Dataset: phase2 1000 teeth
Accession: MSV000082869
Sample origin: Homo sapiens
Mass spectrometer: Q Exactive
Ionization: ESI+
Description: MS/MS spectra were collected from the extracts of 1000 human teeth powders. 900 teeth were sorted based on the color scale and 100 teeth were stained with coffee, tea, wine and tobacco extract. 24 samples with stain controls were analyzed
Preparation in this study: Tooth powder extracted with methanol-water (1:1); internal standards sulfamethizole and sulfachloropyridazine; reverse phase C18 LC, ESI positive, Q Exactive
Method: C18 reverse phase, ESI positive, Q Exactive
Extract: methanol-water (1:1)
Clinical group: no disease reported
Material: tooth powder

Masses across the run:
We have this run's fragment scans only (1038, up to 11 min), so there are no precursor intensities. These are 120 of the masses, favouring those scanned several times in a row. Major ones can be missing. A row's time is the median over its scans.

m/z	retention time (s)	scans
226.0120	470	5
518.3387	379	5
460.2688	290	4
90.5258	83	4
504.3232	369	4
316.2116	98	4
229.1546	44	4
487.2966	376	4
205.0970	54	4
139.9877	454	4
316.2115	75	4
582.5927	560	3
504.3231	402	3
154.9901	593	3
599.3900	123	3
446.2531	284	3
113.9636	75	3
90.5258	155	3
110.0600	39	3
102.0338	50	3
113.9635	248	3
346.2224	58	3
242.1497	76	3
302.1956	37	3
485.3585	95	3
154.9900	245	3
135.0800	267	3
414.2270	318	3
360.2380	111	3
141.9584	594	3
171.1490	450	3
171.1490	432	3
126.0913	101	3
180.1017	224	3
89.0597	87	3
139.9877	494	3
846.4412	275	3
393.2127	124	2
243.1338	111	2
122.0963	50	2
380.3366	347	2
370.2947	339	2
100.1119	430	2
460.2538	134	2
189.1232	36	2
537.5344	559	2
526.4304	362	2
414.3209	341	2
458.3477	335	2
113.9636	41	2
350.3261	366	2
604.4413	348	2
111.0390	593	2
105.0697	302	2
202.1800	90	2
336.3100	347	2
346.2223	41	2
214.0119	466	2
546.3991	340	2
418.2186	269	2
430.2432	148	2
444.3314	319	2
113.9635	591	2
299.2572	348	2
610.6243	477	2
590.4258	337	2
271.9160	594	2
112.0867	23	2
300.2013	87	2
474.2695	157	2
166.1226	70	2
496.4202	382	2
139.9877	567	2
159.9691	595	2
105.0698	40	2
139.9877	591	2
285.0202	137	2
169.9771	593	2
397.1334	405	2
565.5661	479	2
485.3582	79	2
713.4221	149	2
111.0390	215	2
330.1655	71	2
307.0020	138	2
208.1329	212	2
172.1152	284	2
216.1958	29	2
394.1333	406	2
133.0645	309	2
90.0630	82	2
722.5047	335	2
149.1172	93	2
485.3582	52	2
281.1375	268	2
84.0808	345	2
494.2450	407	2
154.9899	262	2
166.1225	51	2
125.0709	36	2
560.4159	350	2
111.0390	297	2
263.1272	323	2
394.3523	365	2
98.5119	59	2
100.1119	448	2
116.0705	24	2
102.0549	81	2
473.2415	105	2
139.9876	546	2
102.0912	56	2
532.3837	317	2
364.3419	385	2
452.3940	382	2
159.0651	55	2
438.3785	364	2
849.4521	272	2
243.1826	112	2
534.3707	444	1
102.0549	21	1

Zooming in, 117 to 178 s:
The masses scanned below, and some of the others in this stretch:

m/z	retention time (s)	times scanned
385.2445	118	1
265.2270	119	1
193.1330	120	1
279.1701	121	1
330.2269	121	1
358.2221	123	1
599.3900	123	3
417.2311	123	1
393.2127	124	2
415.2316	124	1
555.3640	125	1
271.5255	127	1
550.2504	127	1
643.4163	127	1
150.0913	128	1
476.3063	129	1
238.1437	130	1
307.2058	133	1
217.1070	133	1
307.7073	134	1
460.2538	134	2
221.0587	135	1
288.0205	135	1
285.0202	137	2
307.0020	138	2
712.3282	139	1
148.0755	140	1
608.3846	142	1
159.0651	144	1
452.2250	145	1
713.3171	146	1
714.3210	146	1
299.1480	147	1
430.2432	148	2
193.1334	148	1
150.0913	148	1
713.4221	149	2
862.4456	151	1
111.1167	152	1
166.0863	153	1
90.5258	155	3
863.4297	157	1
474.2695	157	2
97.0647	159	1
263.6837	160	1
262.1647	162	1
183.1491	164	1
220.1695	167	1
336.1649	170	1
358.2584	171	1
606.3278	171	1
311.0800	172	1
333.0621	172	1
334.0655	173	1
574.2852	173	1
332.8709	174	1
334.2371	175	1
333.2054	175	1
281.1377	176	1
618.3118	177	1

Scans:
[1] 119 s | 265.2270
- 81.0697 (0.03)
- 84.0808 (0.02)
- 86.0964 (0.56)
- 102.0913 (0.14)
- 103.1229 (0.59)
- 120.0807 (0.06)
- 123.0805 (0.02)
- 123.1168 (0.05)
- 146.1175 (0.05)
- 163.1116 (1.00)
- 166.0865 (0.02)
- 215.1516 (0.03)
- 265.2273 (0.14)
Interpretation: The ion is C16H29N2O+. (p = 0.97)

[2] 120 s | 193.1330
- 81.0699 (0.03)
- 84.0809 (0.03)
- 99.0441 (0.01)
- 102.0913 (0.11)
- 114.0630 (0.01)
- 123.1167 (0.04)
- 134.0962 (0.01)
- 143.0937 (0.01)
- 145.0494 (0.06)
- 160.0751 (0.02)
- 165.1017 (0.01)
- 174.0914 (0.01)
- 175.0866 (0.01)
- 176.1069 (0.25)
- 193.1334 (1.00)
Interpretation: Tentative composition C11H17N2O+. (p = 0.87)

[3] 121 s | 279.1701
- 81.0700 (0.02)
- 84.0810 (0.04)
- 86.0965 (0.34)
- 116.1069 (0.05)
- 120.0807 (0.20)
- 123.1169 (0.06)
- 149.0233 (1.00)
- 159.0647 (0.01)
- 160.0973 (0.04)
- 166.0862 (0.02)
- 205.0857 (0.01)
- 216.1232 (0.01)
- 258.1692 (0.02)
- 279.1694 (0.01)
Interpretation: C15H23N2O3+; most likely C15H22N2O3 as [M+H]+. No structure assigned. (p = 0.95) Class: Carboxylic acids and derivatives.

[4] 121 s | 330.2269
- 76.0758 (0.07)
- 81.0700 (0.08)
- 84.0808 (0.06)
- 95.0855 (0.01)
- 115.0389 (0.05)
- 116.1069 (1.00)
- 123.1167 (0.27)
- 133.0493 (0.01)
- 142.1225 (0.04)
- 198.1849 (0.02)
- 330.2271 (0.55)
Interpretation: C17H32NO5+; most likely C17H31NO5 as [M+H]+. No structure assigned. (p = 0.97). Class: Fatty Acyls.
Structure candidates for C17H31NO5 [M+H]+, most likely first:
  COCCN1C(C)(C)CC(OC(=O)CCCC(=O)O)CC1(C)C (in silico) 9%
  COCCN1C(C)(C)CC(OC(=O)CCC(=O)OC)CC1(C)C (in silico) 6%
  other 85%

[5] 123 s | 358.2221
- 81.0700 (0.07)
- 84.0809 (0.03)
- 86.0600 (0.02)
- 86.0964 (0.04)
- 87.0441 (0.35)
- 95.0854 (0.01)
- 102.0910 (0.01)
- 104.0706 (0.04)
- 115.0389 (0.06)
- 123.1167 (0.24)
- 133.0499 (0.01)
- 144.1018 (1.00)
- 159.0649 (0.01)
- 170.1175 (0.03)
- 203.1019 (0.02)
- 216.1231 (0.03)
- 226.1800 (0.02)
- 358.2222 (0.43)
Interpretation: The ion is C18H32NO6+. (p = 0.91)

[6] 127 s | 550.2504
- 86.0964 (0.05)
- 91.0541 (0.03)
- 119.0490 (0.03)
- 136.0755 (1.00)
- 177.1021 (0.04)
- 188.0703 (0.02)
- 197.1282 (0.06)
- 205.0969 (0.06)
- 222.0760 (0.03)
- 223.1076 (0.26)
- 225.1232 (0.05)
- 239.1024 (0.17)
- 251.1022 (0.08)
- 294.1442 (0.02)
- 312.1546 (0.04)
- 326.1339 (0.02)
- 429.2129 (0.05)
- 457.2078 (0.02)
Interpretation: C25H36N5O9+; most likely C25H35N5O9 as [M+H]+. No structure assigned. (p = 0.99).
Structure candidates for C25H35N5O9 [M+H]+, most likely first:
  CC(C)CC(NC(=O)C1CCC(=O)N1)C(=O)NC(CO)C(=O)NC(Cc1ccc(O)cc1)C(=O)NCC(=O)O (in silico) 12%
  CCC(C)C(NC(=O)C1CCC(=O)N1)C(=O)NC(CO)C(=O)NC(Cc1ccc(O)cc1)C(=O)NCC(=O)O (in silico) 4%
  other 84%

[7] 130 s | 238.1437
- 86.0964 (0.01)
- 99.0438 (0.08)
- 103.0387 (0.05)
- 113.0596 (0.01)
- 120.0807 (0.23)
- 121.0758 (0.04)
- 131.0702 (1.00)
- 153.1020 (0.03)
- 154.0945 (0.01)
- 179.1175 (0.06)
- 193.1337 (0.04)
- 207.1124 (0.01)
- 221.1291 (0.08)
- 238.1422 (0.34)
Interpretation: C13H20NO3+; most likely C13H19NO3 as [M+H]+. No structure assigned. (p = 0.92).
Structure candidates for C13H19NO3 [M+H]+, most likely first:
  COC(=O)C(C)(O)CCN(C)c1ccccc1 (in silico) 20%
  other 80%

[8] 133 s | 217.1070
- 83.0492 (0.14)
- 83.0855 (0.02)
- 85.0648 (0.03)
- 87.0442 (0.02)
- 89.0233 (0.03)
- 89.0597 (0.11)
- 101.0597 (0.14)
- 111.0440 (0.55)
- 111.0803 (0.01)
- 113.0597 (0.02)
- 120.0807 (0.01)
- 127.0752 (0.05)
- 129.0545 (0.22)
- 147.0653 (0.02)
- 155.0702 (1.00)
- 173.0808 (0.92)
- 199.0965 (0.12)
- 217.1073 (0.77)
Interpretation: The ion is C10H17O5+. (p = 0.99)

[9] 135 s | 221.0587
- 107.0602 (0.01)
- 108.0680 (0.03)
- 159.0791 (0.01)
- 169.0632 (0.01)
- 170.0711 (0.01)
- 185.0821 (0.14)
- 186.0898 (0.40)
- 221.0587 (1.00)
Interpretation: C10H10ClN4+; most likely C10H9ClN4 as [M+H]+. No structure assigned. (p = 0.98).
Structure candidates for C10H9ClN4 [M+H]+, most likely first:
  4-N-(6-chloropyridazin-3-yl)benzene-1,4-diamine, Nc1ccc(Nc2ccc(Cl)nn2)cc1 23%
  4-N-(5-chloropyrimidin-2-yl)benzene-1,4-diamine, Nc1ccc(Nc2ncc(Cl)cn2)cc1 4%
  Nc1ccc(Nc2nccc(Cl)n2)cc1 (in silico) 3%
  other 70%

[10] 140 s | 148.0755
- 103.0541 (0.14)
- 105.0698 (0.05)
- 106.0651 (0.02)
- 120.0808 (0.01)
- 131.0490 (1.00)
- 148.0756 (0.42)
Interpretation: The ion is C9H10NO+. (p = 1.00) Class: Cinnamic acids and derivatives.

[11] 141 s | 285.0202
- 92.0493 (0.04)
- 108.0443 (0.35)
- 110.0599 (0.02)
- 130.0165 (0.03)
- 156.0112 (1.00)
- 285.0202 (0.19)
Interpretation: C10H9ClN4O2S, seen as [M+H]+. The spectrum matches Sulfachloropyridazine, Nc1ccc(S(=O)(=O)Nc2ccc(Cl)nn2)cc1 (MSI level 2).

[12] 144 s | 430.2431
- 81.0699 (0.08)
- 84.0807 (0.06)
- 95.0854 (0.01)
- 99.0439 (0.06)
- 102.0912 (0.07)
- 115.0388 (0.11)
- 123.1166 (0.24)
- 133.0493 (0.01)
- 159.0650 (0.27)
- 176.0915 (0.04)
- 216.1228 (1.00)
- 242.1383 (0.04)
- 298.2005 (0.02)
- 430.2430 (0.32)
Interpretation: The ion is C21H36NO8+. (p = 0.99) Class: Carboxylic acids and derivatives.

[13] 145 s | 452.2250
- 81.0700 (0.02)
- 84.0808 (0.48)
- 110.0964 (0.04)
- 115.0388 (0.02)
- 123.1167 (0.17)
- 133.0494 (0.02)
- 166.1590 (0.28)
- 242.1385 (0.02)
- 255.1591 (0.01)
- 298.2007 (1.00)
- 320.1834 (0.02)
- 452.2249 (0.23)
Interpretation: [M+Na]+ of C21H35NO8; best candidate, uncertain: COC(=O)CCC(=O)OCCN1C(C)(C)CC(OC(=O)CCC(=O)OC)CC1(C)C. (p = 0.52).
Structure candidates for C21H35NO8 [M+Na]+, most likely first:
  COC(=O)CCC(=O)OCCN1C(C)(C)CC(OC(=O)CCC(=O)OC)CC1(C)C 52%
  other 48%

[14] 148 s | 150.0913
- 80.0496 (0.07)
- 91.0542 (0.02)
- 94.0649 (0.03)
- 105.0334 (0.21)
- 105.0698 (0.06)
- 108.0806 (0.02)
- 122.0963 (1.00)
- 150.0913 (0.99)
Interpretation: The ion is C9H12NO+. (p = 1.00)

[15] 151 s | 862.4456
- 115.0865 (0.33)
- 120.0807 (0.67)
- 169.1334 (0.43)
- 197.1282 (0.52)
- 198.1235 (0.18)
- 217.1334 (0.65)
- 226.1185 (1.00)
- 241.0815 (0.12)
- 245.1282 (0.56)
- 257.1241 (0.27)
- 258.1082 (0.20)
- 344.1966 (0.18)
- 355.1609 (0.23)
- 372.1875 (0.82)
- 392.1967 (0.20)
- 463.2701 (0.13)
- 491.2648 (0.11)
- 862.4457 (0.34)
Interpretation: C43H60N9O10+; most likely C43H59N9O10 as [M+H]+. No structure assigned. (p = 0.94).
Structure candidates for C43H59N9O10 [M+H]+, most likely first:
  CC(C)C(N)C(=O)N1CCCC1C(=O)NC(Cc1ccccc1)C(=O)NC(Cc1ccccc1)C(=O)N1CCCC1C(=O)NC(CCC(N)=O)C(=O)NC(CCC(N)=O)C(=O)O (in silico) 21%
  other 79%

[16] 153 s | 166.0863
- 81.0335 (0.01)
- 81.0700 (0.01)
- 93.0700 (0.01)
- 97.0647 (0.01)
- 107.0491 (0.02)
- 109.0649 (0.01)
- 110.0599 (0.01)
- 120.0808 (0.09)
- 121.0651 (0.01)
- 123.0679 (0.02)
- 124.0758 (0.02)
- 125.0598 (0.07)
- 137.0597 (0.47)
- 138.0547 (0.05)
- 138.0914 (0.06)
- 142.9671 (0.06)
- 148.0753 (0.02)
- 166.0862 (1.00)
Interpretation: The ion is C9H12NO2+. (p = 1.00)

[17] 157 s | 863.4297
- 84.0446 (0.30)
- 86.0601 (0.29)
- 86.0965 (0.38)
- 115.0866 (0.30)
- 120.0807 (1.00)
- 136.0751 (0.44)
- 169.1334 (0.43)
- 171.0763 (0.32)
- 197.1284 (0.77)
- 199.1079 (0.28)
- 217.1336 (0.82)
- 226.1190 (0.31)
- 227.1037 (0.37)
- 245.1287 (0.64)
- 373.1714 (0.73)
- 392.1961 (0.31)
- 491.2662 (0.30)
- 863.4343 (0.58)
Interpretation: C43H59N8O11+; most likely C43H58N8O11 as [M+H]+. No structure assigned. (p = 0.95) Class: Peptidomimetics.

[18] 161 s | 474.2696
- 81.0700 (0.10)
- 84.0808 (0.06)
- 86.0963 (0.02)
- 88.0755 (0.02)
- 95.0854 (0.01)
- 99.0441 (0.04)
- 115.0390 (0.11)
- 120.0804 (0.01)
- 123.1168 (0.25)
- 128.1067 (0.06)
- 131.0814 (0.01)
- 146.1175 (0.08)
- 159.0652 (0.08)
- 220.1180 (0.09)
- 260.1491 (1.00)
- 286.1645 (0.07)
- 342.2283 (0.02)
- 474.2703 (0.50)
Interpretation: C23H40NO9+; most likely C23H39NO9 as [M+H]+. No structure assigned. (p = 0.94).
Structure candidates for C23H39NO9 [M+H]+, most likely first:
  COC(=O)CCC(=O)OCCOCCN1C(C)(C)CC(OC(=O)CCC(=O)OC)CC1(C)C (in silico) 22%
  other 78%

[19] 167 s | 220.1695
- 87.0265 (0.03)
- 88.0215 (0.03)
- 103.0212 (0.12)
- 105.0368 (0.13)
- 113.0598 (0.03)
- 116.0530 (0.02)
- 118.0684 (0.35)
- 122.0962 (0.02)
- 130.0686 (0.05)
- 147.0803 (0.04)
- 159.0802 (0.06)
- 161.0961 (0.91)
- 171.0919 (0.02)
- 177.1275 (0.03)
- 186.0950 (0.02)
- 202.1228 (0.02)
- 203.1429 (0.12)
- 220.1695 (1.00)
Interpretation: The ion is C14H22NO+. A better scan would help confirm this. (p = 0.98)

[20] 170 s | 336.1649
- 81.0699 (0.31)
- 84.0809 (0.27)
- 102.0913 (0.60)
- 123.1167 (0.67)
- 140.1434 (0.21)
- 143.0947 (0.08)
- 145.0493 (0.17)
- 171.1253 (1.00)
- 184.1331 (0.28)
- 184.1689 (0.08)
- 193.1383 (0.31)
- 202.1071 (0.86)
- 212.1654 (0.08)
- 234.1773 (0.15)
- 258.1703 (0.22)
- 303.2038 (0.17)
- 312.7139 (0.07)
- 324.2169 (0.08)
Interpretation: Tentative composition C14H26NO8+. A better scan would help confirm this. (p = 0.86)

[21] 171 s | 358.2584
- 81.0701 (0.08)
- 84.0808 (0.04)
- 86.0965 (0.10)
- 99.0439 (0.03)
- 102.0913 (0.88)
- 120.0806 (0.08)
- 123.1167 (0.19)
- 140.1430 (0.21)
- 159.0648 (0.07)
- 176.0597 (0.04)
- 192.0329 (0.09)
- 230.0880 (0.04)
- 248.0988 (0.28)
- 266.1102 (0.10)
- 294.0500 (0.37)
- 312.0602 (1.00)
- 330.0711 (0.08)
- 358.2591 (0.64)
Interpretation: Tentative composition C19H36NO5+. A better scan would help confirm this.

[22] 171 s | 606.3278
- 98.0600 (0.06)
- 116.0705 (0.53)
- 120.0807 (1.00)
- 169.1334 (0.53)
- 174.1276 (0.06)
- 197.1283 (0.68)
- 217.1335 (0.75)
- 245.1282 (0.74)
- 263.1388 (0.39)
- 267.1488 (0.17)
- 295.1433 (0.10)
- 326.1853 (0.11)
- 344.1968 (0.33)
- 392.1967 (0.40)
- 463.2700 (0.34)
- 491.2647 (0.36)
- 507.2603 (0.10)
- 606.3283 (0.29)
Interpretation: C33H44N5O6+; most likely C33H43N5O6 as [M+H]+. No structure assigned. (p = 1.00). Class: Polypeptides.
Structure candidates for C33H43N5O6 [M+H]+, most likely first:
  CC(C)C(N)C(=O)N1CCCC1C(=O)NC(Cc1ccccc1)C(=O)NC(Cc1ccccc1)C(=O)N1CCCC1C(=O)O (in silico) 22%
  other 78%

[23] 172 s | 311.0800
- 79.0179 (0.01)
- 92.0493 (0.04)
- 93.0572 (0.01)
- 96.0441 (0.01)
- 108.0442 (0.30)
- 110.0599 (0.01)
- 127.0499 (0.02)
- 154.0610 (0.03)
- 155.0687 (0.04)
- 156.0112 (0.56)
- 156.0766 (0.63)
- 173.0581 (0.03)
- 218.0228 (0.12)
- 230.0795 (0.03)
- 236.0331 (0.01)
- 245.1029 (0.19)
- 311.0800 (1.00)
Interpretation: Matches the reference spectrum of Sulfadimethoxine. Formula C12H14N4O4S, ion [M+H]+, structure COc1cc(NS(=O)(=O)c2ccc(N)cc2)nc(OC)n1. Belongs to Benzenoids > Benzene and substituted derivatives.

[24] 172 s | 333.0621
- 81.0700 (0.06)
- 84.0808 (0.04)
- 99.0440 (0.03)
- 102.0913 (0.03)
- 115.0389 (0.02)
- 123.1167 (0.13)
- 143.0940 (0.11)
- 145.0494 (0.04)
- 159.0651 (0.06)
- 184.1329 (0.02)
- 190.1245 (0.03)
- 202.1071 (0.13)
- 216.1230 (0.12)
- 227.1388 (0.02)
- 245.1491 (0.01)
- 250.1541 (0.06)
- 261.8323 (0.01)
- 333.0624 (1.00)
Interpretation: Elutes with scan 23, and together they fit one molecule, C12H14N4O4S, as [M+H]+ there and [M+Na]+ here. So this ion is probably C12H14N4NaO4S+.

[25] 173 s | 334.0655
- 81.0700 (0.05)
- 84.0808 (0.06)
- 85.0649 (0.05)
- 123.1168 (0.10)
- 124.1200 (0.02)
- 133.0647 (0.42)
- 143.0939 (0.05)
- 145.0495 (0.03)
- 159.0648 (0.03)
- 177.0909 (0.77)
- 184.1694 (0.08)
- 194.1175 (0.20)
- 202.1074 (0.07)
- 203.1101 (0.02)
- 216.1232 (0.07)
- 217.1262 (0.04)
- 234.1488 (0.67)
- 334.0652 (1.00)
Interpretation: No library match. No formula scored well. Small ions: 123.1168 C9H15+, 85.0649 C5H9O+, 84.0808 C5H10N+, 81.0700 C6H9+.

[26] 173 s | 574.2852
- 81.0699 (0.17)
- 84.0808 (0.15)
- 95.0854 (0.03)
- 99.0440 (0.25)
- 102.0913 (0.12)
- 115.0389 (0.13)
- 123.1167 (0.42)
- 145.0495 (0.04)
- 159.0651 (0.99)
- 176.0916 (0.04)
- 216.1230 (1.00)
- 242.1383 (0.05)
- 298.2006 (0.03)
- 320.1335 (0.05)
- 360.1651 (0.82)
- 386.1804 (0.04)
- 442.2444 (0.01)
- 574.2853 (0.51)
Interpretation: Tentative composition C27H44NO12+. (p = 0.78)

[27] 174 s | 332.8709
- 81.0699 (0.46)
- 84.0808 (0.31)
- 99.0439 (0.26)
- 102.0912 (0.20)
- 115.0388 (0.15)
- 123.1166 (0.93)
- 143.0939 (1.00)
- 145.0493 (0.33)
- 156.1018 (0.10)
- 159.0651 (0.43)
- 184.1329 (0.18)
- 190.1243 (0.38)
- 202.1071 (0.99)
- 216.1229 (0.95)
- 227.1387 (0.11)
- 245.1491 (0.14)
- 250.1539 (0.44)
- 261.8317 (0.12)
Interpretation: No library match. No formula scored well. Small ions: 123.1166 C9H15+, 102.0912 C5H12NO+, 99.0439 C5H7O2+, 84.0808 C5H10N+, 81.0699 C6H9+. Commonly read as 84.0808 (lysine or pipecolate immonium), though other structures fit.

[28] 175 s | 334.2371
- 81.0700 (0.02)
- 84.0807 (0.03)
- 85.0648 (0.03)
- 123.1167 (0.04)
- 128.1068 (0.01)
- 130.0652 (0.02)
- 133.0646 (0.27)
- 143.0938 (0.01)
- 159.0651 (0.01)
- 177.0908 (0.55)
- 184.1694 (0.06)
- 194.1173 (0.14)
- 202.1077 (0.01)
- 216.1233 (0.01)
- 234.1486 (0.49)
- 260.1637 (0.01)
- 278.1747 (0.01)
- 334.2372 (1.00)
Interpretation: C20H32NO3+; most likely C20H31NO3 as [M+H]+. No structure assigned. (p = 0.88) Class: Benzene and substituted derivatives.

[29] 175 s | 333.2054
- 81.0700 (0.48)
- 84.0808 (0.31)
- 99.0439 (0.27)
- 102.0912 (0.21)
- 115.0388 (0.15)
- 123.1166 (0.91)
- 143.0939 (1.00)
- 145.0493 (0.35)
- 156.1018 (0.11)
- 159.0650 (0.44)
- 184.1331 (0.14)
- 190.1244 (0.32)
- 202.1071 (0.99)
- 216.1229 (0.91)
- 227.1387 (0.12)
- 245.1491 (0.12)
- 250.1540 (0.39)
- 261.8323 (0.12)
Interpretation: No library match. No formula scored well. Small ions: 123.1166 C9H15+, 102.0912 C5H12NO+, 99.0439 C5H7O2+, 84.0808 C5H10N+, 81.0700 C6H9+. Commonly read as 84.0808 (lysine or pipecolate immonium), though other structures fit.

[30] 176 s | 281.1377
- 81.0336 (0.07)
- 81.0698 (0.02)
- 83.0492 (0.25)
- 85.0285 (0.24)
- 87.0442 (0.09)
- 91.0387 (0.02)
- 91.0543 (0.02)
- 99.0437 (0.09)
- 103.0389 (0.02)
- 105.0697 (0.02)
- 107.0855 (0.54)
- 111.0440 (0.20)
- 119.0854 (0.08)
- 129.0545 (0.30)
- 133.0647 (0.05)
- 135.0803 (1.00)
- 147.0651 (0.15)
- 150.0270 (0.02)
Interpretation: The ion is C15H21O5+. (p = 0.99).
Structure candidates for C15H22O6 [M+H-H2O]+, most likely first:
  Cc1ccc(C2OC(CO)C(O)C(C(O)CO)O2)cc1C 9%
  Cc1ccc(C2OCC(O)C(C(O)C(O)CO)O2)c(C)c1 5%
  other 86%

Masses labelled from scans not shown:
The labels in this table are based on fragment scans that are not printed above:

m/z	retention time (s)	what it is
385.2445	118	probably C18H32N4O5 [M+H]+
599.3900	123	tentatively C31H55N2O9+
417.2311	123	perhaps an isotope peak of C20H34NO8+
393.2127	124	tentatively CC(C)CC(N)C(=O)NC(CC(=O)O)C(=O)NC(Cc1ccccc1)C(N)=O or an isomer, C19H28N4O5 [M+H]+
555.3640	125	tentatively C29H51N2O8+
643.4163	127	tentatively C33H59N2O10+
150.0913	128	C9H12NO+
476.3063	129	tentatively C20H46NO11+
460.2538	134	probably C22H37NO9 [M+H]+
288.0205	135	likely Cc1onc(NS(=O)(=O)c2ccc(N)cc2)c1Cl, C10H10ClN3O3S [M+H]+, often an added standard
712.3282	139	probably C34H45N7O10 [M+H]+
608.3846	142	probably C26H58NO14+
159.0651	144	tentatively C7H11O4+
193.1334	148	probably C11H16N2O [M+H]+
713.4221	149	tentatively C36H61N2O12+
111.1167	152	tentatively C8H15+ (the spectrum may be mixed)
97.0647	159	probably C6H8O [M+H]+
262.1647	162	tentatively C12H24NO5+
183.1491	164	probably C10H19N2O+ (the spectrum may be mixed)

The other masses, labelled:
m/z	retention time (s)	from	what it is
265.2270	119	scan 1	C16H29N2O+
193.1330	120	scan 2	tentatively C11H17N2O+
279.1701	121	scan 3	probably C15H22N2O3 [M+H]+
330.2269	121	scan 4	probably C17H31NO5 [M+H]+
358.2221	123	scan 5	C18H32NO6+
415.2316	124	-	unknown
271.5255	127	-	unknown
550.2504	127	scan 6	probably C25H35N5O9 [M+H]+
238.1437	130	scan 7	probably C13H19NO3 [M+H]+
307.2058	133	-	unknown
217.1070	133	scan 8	C10H17O5+
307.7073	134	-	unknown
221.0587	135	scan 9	probably C10H9ClN4 [M+H]+
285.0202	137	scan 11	putatively Sulfachloropyridazine, C10H9ClN4O2S [M+H]+, often an added standard
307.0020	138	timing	probably [M+Na]+ of the molecule that gives 285.0202 (putatively Sulfachloropyridazine), often an added standard
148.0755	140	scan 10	C9H10NO+
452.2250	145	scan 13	tentatively COC(=O)CCC(=O)OCCN1C(C)(C)CC(OC(=O)CCC(=O)OC)CC1(C)C, C21H35NO8 [M+Na]+, usually a lab contaminant
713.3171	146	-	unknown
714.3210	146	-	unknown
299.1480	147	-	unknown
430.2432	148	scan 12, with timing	probably [M+H]+ of the molecule that gives 452.2250 (C21H35NO8), usually a lab contaminant
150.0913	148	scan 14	C9H12NO+
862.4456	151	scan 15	probably C43H59N9O10 [M+H]+
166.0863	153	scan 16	C9H12NO2+
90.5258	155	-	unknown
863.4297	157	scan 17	probably C43H58N8O11 [M+H]+
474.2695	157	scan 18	probably C23H39NO9 [M+H]+
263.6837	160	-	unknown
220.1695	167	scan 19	probably C14H22NO+
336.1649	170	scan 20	tentatively C14H26NO8+
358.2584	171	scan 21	tentatively C19H36NO5+
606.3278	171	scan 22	probably C33H43N5O6 [M+H]+
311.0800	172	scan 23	putatively Sulfadimethoxine, C12H14N4O4S [M+H]+, often an added standard
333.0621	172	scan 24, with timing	probably [M+Na]+ of the molecule that gives 311.0800 (putatively Sulfadimethoxine), often an added standard
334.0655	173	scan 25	unknown
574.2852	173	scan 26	tentatively C27H44NO12+
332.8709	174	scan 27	unknown
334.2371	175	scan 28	probably C20H31NO3 [M+H]+
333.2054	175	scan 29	unknown
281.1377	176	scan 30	C15H21O5+
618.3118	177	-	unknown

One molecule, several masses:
- At 137 s, 2 masses probably come from one molecule, putatively Sulfachloropyridazine (C10H9ClN4O2S), often an added standard: 285.0202 [M+H]+ and 307.0020 [M+Na]+.
- At 145 s, 2 masses probably come from one molecule, tentatively COC(=O)CCC(=O)OCCN1C(C)(C)CC(OC(=O)CCC(=O)OC)CC1(C)C (C21H35NO8), usually a lab contaminant: 452.2250 [M+Na]+ and 430.2432 [M+H]+.
- At 172 s, 2 masses probably come from one molecule, putatively Sulfadimethoxine (C12H14N4O4S), often an added standard: 311.0800 [M+H]+ and 333.0621 [M+Na]+.